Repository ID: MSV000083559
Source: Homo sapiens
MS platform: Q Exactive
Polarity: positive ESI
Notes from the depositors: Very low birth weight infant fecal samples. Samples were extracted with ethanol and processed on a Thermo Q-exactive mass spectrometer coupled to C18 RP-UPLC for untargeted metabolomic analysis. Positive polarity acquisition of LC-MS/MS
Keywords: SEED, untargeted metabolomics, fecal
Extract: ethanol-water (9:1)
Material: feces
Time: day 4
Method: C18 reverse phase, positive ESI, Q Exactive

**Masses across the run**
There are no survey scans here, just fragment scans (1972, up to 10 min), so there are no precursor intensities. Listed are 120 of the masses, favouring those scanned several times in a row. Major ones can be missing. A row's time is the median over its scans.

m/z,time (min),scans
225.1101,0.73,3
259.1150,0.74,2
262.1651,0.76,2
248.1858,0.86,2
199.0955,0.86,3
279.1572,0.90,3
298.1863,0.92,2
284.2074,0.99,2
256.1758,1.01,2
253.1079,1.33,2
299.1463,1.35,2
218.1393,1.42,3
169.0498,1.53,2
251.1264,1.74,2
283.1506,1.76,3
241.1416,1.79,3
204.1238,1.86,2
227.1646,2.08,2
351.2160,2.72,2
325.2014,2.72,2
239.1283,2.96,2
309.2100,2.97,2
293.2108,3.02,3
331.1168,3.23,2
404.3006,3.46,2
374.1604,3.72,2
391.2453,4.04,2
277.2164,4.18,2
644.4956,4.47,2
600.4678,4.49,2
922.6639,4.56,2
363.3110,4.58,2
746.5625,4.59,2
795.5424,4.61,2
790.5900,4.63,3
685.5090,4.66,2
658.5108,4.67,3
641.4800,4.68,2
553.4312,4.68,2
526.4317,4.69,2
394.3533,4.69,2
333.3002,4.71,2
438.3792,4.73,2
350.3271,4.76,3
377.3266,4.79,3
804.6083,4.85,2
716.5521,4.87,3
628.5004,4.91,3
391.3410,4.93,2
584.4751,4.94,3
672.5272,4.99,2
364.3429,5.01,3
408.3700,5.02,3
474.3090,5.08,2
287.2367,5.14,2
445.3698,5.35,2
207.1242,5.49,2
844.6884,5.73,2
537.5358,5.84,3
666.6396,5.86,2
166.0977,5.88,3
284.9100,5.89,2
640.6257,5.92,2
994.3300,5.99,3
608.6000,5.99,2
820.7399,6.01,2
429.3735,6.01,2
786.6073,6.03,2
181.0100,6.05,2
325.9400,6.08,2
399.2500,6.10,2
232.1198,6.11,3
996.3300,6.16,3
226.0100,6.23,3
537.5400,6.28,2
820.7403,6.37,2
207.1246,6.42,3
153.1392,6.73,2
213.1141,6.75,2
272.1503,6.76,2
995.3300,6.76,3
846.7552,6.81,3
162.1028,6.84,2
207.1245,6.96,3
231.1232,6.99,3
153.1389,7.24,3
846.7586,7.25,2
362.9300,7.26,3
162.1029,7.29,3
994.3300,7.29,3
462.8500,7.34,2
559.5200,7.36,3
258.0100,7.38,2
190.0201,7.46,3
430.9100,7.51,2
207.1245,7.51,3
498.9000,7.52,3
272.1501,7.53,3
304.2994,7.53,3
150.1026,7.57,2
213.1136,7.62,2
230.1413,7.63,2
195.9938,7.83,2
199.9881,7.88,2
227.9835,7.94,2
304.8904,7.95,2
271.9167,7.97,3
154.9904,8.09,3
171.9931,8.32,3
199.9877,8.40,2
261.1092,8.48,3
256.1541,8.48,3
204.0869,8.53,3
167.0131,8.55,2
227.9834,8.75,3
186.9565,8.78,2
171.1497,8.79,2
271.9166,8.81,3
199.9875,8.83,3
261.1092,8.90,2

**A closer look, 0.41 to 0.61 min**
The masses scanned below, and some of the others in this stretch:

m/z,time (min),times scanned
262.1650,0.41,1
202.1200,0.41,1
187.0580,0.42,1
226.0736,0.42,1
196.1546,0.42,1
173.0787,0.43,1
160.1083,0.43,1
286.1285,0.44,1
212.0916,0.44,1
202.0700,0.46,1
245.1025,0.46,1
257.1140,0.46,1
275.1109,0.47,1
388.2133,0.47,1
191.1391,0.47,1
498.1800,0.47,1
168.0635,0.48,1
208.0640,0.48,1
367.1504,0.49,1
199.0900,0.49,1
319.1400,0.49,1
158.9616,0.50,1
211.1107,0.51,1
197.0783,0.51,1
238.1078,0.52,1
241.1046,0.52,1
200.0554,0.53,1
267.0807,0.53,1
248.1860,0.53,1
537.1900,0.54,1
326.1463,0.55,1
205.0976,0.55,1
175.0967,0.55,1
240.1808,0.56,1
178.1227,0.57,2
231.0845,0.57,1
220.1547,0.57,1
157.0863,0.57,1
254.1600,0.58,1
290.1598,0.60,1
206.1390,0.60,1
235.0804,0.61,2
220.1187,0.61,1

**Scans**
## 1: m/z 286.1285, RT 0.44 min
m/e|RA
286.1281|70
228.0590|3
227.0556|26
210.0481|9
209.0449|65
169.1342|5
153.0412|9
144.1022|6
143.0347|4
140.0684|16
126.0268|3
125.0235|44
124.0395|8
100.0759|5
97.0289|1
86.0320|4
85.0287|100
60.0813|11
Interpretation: [M+H]+ of C13H19NO6; best candidate, uncertain: 5-hydroxymethyl-2-furoylcarnitine, C[N+](C)(C)CC(CC(=O)[O-])OC(=O)c1ccc(CO)o1. Confidence 0.50.
Fragment ions: 286.1281 C13H20NO6+ precursor; 227.0556 C10H11O6+ (C3H9N lost); 209.0449 C10H9O5+; 144.1022 C7H14NO2+ (C6H6O4 lost); 143.0347 C6H7O4+ (C7H13NO2 lost); 125.0235 C6H5O3+ (C7H15NO3 lost); 124.0395 C6H6NO2+ (C7H14O4 lost); 100.0759 C5H10NO+ (C8H10O5 lost); 85.0287 C4H5O2+; 60.0813 C3H10N+
Chance of each structure for C13H19NO6 [M+H]+: 5-hydroxymethyl-2-furoylcarnitine, C[N+](C)(C)CC(CC(=O)[O-])OC(=O)c1ccc(CO)o1, p=50%; C=C(C(=C)C(=O)OC(CC(=O)[O-])C[N+](C)(C)C)C(=O)O, p=6%; something else, p=44%

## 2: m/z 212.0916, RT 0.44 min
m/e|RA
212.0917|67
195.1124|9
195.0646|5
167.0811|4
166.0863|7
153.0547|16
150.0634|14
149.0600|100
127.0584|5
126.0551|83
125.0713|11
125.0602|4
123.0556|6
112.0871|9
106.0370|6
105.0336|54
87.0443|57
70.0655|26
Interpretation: Ion formula C10H14NO4+; adduct and structure open. Confidence 0.99. Class: Pyridines and derivatives.
Fragment ions: 212.0917 C10H14NO4+ precursor; 195.0646 C10H11O4+ (NH3 lost); 166.0863 C9H12NO2+ (CH2O2 lost); 153.0547 C8H9O3+ (C2H5NO lost); 149.0600 C9H9O2+ (CH5NO2 lost); 126.0551 C6H8NO2+ (C4H6O2 lost); 125.0602 C7H9O2+ (C3H5NO2 lost); 105.0336 C7H5O+ (C3H9NO3 lost); 87.0443 C4H7O2+ (C6H7NO2 lost); 70.0655 C4H8N+ (C6H6O4 lost)
Chance of each structure for C10H13NO4 [M+H]+: 4-(3-hydroxy-2-methyl-4-oxo-1-pyridinyl)butanoic acid, Cc1c(O)c(=O)ccn1CCCC(=O)O, p=27%; something else, p=73%

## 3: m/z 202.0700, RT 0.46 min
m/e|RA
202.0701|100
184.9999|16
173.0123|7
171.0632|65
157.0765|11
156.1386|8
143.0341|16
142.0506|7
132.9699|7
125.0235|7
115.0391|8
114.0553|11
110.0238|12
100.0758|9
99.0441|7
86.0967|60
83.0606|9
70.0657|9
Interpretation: Tentative composition C8H12NO5+. This scan alone may not settle the call. Confidence 0.81.
Fragment ions: 202.0701 C8H12NO5+ precursor; 143.0341 C6H7O4+ (C2H5NO lost); 142.0506 C6H8NO3+ (C2H4O2 lost); 125.0235 C6H5O3+ (C2H7NO2 lost); 115.0391 C5H7O3+ (C3H5NO2 lost); 114.0553 C5H8NO2+ (C3H4O3 lost); 110.0238 C5H4NO2+ (C3H8O3 lost); 100.0758 C5H10NO+ (C3H2O4 lost); 99.0441 C5H7O2+ (C3H5NO3 lost); 86.0967 C5H12N+ (C3O5 lost); 70.0657 C4H8N+ (C4H4O5 lost)

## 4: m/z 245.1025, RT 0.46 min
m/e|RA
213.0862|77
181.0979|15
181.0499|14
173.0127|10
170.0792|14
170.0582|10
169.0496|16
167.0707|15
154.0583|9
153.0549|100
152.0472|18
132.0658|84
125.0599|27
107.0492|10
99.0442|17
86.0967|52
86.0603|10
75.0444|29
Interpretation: Losses from the precursor: C6H10O4 to 99.0442. Small ions: 86.0967 C5H12N+, 86.0603 C4H8NO+, 75.0444 C3H7O2+. Possible markers: 86.0967 (leucine or isoleucine immonium). No confident formula. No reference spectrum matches.

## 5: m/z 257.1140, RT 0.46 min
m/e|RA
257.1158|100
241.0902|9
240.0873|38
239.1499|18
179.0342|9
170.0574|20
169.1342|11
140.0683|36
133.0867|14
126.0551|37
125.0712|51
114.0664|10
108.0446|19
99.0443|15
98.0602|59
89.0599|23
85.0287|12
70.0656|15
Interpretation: Losses from the precursor: NH3 to 240.0873, C5H8O4 to 125.0712. Formula candidates: C11H17N2O5+ 0.86. If right, neutral C11H16N2O5, [M+H]+. If C11H17N2O5+: fragment formulas: 240.0873 C11H14NO5+, 179.0342 C9H7O4+, 169.1342 C9H17N2O+, 133.0867 C6H13O3+, 126.0551 C6H8NO2+, 125.0712 C6H9N2O+, 108.0446 C6H6NO+, 99.0443 C5H7O2+, 98.0602 C5H8NO+, 89.0599 C4H9O2+, 85.0287 C4H5O2+, 70.0656 C4H8N+. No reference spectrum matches.

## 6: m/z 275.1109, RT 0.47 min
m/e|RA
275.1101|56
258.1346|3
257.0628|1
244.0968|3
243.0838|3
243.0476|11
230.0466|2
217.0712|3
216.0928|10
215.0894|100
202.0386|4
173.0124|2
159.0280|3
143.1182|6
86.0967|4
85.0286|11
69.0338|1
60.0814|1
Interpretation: Ion C10H20NaO7+, likely [M+Na]+ of C10H20O7; structure open. Confidence 0.90.
Fragment ions: 275.1101 C10H20NaO7+ precursor; 215.0894 C8H16NaO5+ (C2H4O2 lost); 85.0286 C4H5O2+

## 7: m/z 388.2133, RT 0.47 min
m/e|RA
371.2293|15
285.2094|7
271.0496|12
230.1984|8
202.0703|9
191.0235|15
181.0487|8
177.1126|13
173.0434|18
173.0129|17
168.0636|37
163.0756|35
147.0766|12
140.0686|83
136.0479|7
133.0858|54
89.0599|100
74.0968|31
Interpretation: Tentative composition C22H30NO5+. This scan alone may not settle the call. Confidence 0.73.
Fragment ions: 202.0703 C8H12NO5+ (C14H18 lost); 163.0756 C10H11O2+; 74.0968 C4H12N+

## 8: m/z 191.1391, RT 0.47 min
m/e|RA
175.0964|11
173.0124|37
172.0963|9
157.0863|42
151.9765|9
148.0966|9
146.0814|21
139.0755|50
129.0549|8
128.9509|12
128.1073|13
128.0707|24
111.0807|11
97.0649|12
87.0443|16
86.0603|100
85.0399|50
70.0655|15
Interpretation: Ion C8H19N2O3+, likely [M+NH4]+ of C8H15NO3; structure open. Confidence 0.94.
Fragment ions: 148.0966 C6H14NO3+ (C2H5N lost); 146.0814 C6H12NO3+ (C2H7N lost); 128.1073 C7H14NO+ (CH5NO2 lost); 128.0707 C6H10NO2+; 111.0807 C7H11O+; 97.0649 C6H9O+; 86.0603 C4H8NO+ (C4H11NO2 lost); 85.0399 C3H5N2O+; 70.0655 C4H8N+ (C4H11NO3 lost)

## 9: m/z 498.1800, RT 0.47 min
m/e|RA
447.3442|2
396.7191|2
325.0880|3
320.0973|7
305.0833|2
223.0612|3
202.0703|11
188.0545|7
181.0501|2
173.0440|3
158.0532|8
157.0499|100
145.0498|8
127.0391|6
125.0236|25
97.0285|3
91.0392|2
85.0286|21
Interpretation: Ion C19H32NO14+, likely [M+NH4]+ of C19H28O14; structure open. Confidence 0.97.
Fragment ions: 320.0973 C12H18NO9+ (C7H14O5 lost); 202.0703 C8H12NO5+; 157.0499 C7H9O4+; 145.0498 C6H9O4+; 127.0391 C6H7O3+; 125.0236 C6H5O3+; 85.0286 C4H5O2+
Chance of each structure for C19H28O14 [M+NH4]+: COc1cc(OC2OC(COC3OC(CO)C(O)C(O)C3O)C(O)C(O)C2O)cc(O)c1O (in silico), p=9%; COc1c(O)cc(OC2OC(COC3OC(CO)C(O)C(O)C3O)C(O)C(O)C2O)cc1O (in silico), p=4%; something else, p=87%

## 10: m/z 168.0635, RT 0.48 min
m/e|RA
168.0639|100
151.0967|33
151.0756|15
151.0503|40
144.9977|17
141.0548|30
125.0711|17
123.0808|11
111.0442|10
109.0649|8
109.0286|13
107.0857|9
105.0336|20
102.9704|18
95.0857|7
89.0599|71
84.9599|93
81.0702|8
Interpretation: Small ions: 89.0599 C4H9O2+. Possible markers: 89.0599 (polyethylene glycol unit). No confident formula. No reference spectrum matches.

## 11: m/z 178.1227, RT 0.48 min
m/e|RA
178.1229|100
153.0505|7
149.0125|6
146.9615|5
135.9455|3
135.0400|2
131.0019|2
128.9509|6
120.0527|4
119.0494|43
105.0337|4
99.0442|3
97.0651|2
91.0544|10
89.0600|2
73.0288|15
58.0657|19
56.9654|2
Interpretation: Ion C11H16NO+, likely [M]+ of C11H16NO; structure open. Confidence 0.81.
Fragment ions: 178.1229 C11H16NO+ precursor; 119.0494 C8H7O+ (C3H9N lost); 105.0337 C7H5O+ (C4H11N lost); 97.0651 C6H9O+ (C5H7N lost); 91.0544 C7H7+ (C4H9NO lost); 58.0657 C3H8N+ (C8H8O lost)
Chance of each structure for C11H16NO [M]+: trimethyl(phenacyl)azanium, C[N+](C)(C)CC(=O)c1ccccc1, p=51%; something else, p=49%

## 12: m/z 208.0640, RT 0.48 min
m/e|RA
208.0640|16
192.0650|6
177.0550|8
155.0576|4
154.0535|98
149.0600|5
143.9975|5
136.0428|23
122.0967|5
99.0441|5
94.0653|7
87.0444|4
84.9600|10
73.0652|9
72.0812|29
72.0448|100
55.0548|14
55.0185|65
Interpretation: Putatively 2-Acrylamido-2-methyl-1-propanesulfonic acid (C7H13NO4S, [M+H]+): O=S(=O)(O)CC(C)(C)NC(=O)C=C Regioisomers cannot be ruled out by MS2.
Fragment ions: 208.0640 C7H14NO4S+ precursor; 154.0535 C4H12NO3S+ (C3H2O lost); 136.0428 C4H10NO2S+ (C3H4O2 lost); 73.0652 C4H9O+ (C3H5NO3S lost); 72.0812 C4H10N+ (C3H4O4S lost); 72.0448 C3H6NO+ (C4H8O3S lost); 55.0548 C4H7+ (C3H7NO4S lost); 55.0185 C3H3O+ (C4H11NO3S lost)

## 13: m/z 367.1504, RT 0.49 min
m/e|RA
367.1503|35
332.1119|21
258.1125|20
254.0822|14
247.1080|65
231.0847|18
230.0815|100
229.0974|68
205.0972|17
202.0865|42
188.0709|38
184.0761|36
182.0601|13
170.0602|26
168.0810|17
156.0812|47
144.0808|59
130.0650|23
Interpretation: Losses from the precursor: C6H10O5 to 205.0972. Formula candidates: C17H23N2O7+ 0.88. If right, neutral C17H22N2O7, [M+H]+. If C17H23N2O7+: peaks explained: 332.1119 C17H18NO6+, 258.1125 C15H16NO3+, 254.0822 C15H12NO3+, 247.1080 C13H15N2O3+, 230.0815 C13H12NO3+, 229.0974 C13H13N2O2+, 205.0972 C11H13N2O2+, 202.0865 C12H12NO2+, 188.0709 C11H10NO2+, 184.0761 C12H10NO+, 182.0601 C12H8NO+, 170.0602 C11H8NO+, 168.0810 C12H10N+, 156.0812 C11H10N+, 144.0808 C10H10N+, 130.0650 C9H8N+. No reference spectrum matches.

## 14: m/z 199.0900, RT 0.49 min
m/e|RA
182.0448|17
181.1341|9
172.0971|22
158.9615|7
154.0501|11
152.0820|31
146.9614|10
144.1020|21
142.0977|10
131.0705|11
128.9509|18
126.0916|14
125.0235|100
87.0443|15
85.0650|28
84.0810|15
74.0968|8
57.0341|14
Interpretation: Small ions: 85.0650 C5H9O+, 84.0810 C5H10N+, 74.0968 C4H12N+, 57.0341 C3H5O+. Possible markers: 84.0810 (lysine or pipecolate immonium). No confident formula. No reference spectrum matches.

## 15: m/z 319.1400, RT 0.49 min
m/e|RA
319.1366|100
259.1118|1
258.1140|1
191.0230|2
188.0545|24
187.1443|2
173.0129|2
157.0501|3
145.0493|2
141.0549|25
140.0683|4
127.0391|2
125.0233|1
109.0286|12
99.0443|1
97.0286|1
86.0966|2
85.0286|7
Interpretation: Small ions: 86.0966 C5H12N+, 85.0286 C4H5O2+. Formula candidates: C15H19N4O4+ 0.23. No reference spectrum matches.

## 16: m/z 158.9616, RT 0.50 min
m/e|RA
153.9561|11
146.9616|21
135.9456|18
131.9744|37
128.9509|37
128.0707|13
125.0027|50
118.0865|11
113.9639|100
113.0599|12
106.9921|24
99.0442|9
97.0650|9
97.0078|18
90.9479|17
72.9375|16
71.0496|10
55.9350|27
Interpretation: Reads as salt cluster ion. Confidence 0.80.

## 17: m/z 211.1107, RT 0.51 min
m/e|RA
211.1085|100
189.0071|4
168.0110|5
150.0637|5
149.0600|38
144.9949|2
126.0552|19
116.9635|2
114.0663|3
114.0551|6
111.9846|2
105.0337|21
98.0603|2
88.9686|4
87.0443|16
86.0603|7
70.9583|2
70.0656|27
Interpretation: No confident formula. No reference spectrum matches.

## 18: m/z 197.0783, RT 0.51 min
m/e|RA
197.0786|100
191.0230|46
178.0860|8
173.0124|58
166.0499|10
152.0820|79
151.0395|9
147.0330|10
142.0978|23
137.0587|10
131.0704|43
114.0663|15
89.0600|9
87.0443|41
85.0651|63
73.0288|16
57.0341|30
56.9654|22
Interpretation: Ion C8H14NaO4+, likely [M+Na]+ of C8H14O4; structure open. This scan alone may not settle the call. Confidence 0.75.
Fragment ions: 197.0786 C8H14NaO4+ precursor; 131.0704 C6H11O3+ (C2H3NaO lost); 89.0600 C4H9O2+ (C4H5NaO2 lost); 87.0443 C4H7O2+ (C4H7NaO2 lost); 85.0651 C5H9O+ (C3H5NaO3 lost); 73.0288 C3H5O2+ (C5H9NaO2 lost); 57.0341 C3H5O+ (C5H9NaO3 lost)

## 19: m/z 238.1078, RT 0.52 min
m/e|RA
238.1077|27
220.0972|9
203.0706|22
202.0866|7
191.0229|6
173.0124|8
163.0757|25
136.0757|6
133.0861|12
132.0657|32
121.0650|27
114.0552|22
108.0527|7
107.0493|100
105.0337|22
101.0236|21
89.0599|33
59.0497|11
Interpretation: Ion formula C12H16NO4+; adduct and structure open. Confidence 1.00.
Fragment ions: 238.1077 C12H16NO4+ precursor; 220.0972 C12H14NO3+ (H2O lost); 203.0706 C12H11O3+ (H2O + NH3 lost); 202.0866 C12H12NO2+ (2 H2O lost); 163.0757 C10H11O2+ (C2H5NO2 lost); 136.0757 C8H10NO+ (C4H6O3 lost); 133.0861 C6H13O3+ (C6H3NO lost); 132.0657 C5H10NO3+ (C7H6O lost); 121.0650 C8H9O+ (C4H7NO3 lost); 114.0552 C5H8NO2+ (C7H8O2 lost); 107.0493 C7H7O+ (C5H9NO3 lost); 105.0337 C7H5O+ (C5H11NO3 lost); 101.0236 C4H5O3+ (C8H11NO lost); 89.0599 C4H9O2+ (C8H7NO2 lost); 59.0497 C3H7O+ (C9H9NO3 lost)

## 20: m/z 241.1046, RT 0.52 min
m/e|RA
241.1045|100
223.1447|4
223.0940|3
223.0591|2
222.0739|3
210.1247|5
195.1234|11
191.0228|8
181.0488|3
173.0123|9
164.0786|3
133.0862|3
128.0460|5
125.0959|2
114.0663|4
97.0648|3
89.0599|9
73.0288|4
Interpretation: Tentative composition C10H18NaO5+. This ion alone may not settle the call.

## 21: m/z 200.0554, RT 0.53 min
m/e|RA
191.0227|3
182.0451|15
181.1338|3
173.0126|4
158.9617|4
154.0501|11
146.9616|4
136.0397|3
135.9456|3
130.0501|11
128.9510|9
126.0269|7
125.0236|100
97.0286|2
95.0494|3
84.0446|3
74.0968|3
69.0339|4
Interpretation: Ion C8H10NO5+, likely [M+H]+ of C8H9NO5; structure open. Confidence 0.93. Class: Carboxylic acids and derivatives.
Fragment ions: 182.0451 C8H8NO4+ (H2O lost); 154.0501 C7H8NO3+ (CH2O2 lost); 130.0501 C5H8NO3+ (C3H2O2 lost); 125.0236 C6H5O3+ (C2H5NO2 lost)
Chance of each structure for C8H9NO5 [M+H]+: 5-(Hydroxymethyl-2-furoyl)glycine, O=C(O)CNC(=O)c1ccc(CO)o1, p=28%; something else, p=72%

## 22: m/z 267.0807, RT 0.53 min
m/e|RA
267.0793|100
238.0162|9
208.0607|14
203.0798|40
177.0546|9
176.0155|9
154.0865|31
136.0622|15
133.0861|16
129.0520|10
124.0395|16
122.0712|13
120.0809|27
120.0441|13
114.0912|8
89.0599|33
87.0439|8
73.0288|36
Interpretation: Small ions: 120.0809 C8H10N+, 89.0599 C4H9O2+, 87.0439 C4H7O2+, 73.0288 C3H5O2+. Possible markers: 120.0809 (phenylalanine immonium), 89.0599 (polyethylene glycol unit). No confident formula. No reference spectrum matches.

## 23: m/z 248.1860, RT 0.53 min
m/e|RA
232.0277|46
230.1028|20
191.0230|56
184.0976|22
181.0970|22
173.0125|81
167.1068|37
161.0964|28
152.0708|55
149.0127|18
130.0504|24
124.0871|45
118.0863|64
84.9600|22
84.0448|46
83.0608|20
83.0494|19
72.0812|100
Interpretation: Tentative composition C12H26NO4+.

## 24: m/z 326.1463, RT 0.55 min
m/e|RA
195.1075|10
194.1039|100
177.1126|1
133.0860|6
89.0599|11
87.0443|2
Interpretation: Ion C13H20N5O5+, likely [M+H]+ of C13H19N5O5; structure open. Confidence 0.84. Class: Purine nucleosides.
Fragment ions: 194.1039 C8H12N5O+ (C5H8O4 lost); 133.0860 C6H13O3+ (C7H7N5O2 lost); 89.0599 C4H9O2+
Chance of each structure for C13H19N5O5 [M+H]+: OCCCNc1ncnc2c1ncn2C1OC(CO)C(O)C1O, p=11%; CC(CO)Nc1ncnc2c1ncn2C1OC(CO)C(O)C1O, p=11%; CC(O)CNc1ncnc2c1ncn2C1OC(CO)C(O)C1O, p=4%; something else, p=74%

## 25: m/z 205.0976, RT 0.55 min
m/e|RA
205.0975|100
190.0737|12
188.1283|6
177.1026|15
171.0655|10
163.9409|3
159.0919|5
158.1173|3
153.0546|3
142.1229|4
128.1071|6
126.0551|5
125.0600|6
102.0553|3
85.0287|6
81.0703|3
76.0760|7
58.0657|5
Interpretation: Ion C11H13N2O2+, likely [M+H]+ of C11H12N2O2; structure open. Confidence 0.90.
Fragment ions: 205.0975 C11H13N2O2+ precursor; 190.0737 C10H10N2O2+•; 177.1026 C10H13N2O+ (CO lost); 159.0919 C10H11N2+ (CH2O2 lost); 126.0551 C6H8NO2+ (C5H5N lost); 125.0600 C7H9O2+ (C4H4N2 lost); 102.0553 C4H8NO2+ (C7H5N lost); 85.0287 C4H5O2+ (C7H8N2 lost); 81.0703 C6H9+ (C5H4N2O2 lost); 58.0657 C3H8N+ (C8H5NO2 lost)
Chance of each structure for C11H12N2O2 [M+H]+: Thozalinone, CN(C)C1=NC(=O)C(c2ccccc2)O1, p=11%; 3-(dimethylaminomethylidene)-5-hydroxy-1H-indol-2-one, CN(C)C=C1C(O)=Nc2ccc(O)cc21, p=7%; something else, p=82%

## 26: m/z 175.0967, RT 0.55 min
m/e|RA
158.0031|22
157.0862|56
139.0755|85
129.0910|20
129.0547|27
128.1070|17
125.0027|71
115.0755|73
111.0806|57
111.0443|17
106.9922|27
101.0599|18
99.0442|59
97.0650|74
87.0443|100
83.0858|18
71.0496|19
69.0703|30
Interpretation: Elutes with scan 18, and together they fit one molecule, C8H14O4, as [M+Na]+ there and [M+H]+ here. So this ion is probably C8H15O4+.
Fragment ions: 157.0862 C8H13O3+ (H2O lost); 139.0755 C8H11O2+ (2 H2O lost); 129.0910 C7H13O2+ (CH2O2 lost); 129.0547 C6H9O3+ (C2H6O lost); 115.0755 C6H11O2+ (C2H4O2 lost); 111.0806 C7H11O+ (CH2O2 + H2O lost); 111.0443 C6H7O2+; 101.0599 C5H9O2+ (C3H6O2 lost); 99.0442 C5H7O2+ (C3H8O2 lost); 97.0650 C6H9O+ (C2H6O3 lost); 87.0443 C4H7O2+ (C4H8O2 lost); 83.0858 C6H11+ (C2H4O4 lost); 71.0496 C4H7O+ (C4H8O3 lost); 69.0703 C5H9+ (C3H6O4 lost)

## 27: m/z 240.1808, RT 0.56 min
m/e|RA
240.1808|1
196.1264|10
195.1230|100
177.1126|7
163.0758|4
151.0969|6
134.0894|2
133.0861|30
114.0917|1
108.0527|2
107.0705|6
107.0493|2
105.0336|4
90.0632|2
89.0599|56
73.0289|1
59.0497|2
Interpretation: [M+NH4]+ of C10H22O5, probably 3,6,9,12-Tetraoxatetradecan-1-ol, CCOCCOCCOCCOCCO. Confidence 0.73. Class: Organooxygen compounds.
Fragment ions: 240.1808 C10H26NO5+ precursor; 195.1230 C8H19O5+ (C2H7N lost); 177.1126 C8H17O4+; 151.0969 C6H15O4+ (C4H11NO lost); 107.0705 C4H11O3+ (C6H15NO2 lost); 89.0599 C4H9O2+
Chance of each structure for C10H22O5 [M+NH4]+: 3,6,9,12-Tetraoxatetradecan-1-ol, CCOCCOCCOCCOCCO, p=73%; something else, p=27%

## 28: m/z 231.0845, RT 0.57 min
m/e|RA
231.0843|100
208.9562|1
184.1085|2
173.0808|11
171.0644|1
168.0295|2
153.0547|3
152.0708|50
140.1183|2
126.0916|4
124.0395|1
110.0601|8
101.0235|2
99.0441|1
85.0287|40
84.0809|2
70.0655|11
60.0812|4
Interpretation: Small ions: 126.0916 C7H12NO+, 70.0655 C4H8N+, 60.0812 C3H10N+. Possible markers: 70.0655 (proline immonium). No confident formula. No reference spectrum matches.

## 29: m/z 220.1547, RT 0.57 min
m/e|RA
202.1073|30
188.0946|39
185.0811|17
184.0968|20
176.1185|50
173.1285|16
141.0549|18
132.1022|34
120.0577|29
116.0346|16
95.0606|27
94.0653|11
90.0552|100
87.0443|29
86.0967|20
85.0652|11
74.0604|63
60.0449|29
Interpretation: Ion C10H22NO4+, likely [M+H]+ of C10H21NO4; structure open. Confidence 0.78.
Fragment ions: 132.1022 C6H14NO2+ (C4H8O2 lost); 120.0577 C8H8O+•; 116.0346 C4H6NO3+; 94.0653 C6H8N+; 90.0552 C3H8NO2+ (C7H14O2 lost); 87.0443 C4H7O2+ (C6H15NO2 lost); 86.0967 C5H12N+ (C5H10O4 lost); 85.0652 C5H9O+ (C5H13NO3 lost); 74.0604 C3H8NO+ (C7H14O3 lost); 60.0449 C2H6NO+ (C8H16O3 lost)

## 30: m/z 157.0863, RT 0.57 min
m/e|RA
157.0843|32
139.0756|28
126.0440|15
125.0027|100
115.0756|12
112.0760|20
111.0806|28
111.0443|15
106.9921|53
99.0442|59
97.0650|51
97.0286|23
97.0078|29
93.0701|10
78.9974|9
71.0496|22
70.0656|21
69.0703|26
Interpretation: Losses from the precursor: H2O to 139.0756, CH2O2 to 111.0806, C2H6O to 111.0443, C2H4O2 to 97.0650. Small ions: 112.0760 C6H10NO+, 93.0701 C7H9+, 71.0496 C4H7O+, 69.0703 C5H9+. No confident formula. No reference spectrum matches.

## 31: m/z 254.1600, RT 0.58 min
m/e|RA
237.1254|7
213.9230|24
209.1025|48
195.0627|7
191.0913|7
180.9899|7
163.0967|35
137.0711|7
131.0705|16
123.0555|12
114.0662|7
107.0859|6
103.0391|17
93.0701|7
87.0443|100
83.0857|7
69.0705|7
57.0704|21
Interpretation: Ion C10H24NO6+, likely [M+NH4]+ of C10H20O6; structure open. Confidence 0.94.
Fragment ions: 209.1025 C8H17O6+ (C2H7N lost); 191.0913 C8H15O5+; 163.0967 C7H15O4+ (C3H9NO2 lost); 131.0705 C6H11O3+; 107.0859 C8H11+; 103.0391 C4H7O3+; 93.0701 C7H9+; 87.0443 C4H7O2+; 83.0857 C6H11+; 69.0705 C5H9+; 57.0704 C4H9+ (C6H15NO6 lost)

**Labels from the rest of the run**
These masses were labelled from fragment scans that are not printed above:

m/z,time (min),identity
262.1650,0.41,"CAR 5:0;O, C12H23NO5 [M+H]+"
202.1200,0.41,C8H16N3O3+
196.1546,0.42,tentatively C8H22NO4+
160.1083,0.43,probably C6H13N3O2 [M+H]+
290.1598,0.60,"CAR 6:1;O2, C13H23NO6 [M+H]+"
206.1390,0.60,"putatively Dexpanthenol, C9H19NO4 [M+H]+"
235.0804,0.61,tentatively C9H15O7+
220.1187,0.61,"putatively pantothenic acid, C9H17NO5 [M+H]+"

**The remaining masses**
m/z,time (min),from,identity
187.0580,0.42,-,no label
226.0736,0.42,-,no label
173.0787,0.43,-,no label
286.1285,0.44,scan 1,"tentatively 5-hydroxymethyl-2-furoylcarnitine, C13H19NO6 [M+H]+"
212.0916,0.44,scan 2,C10H14NO4+
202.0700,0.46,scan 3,tentatively C8H12NO5+
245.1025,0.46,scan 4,no label
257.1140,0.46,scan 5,no label
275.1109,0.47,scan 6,probably C10H20O7 [M+Na]+
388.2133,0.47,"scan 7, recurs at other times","tentatively C22H30NO5+ (perhaps background, or a peak's tail)"
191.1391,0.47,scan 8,probably C8H15NO3 [M+NH4]+
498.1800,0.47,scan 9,probably C19H28O14 [M+NH4]+
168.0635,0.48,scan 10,no label
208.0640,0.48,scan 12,"putatively 2-Acrylamido-2-methyl-1-propanesulfonic acid, C7H13NO4S [M+H]+"
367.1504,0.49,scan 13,no label
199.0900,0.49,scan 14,no label
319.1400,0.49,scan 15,no label
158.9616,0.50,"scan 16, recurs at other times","probably a salt cluster ion (perhaps background, or a peak's tail)"
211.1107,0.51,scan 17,no label
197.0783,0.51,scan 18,probably C8H14O4 [M+Na]+
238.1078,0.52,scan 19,C12H16NO4+
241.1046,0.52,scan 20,tentatively C10H18NaO5+
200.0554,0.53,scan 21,probably C8H9NO5 [M+H]+
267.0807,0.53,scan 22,no label
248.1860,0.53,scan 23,tentatively C12H26NO4+
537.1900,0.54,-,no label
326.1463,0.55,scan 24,probably C13H19N5O5 [M+H]+
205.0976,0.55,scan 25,probably C11H12N2O2 [M+H]+
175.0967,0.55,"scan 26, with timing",probably [M+H]+ of the molecule that gives 197.0783 (C8H14O4)
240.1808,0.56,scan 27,"likely 3,6,9,12-Tetraoxatetradecan-1-ol, C10H22O5 [M+NH4]+, usually a lab contaminant"
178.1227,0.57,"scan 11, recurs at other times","probably C11H16NO [M]+ (perhaps background, or a peak's tail)"
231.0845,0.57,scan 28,no label
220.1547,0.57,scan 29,probably C10H21NO4 [M+H]+
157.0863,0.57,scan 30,no label
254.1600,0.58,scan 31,probably C10H20O6 [M+NH4]+

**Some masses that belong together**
- At 0.51 min, 2 masses probably come from one molecule, C8H14O4: 197.0783 [M+Na]+ and 175.0967 [M+H]+.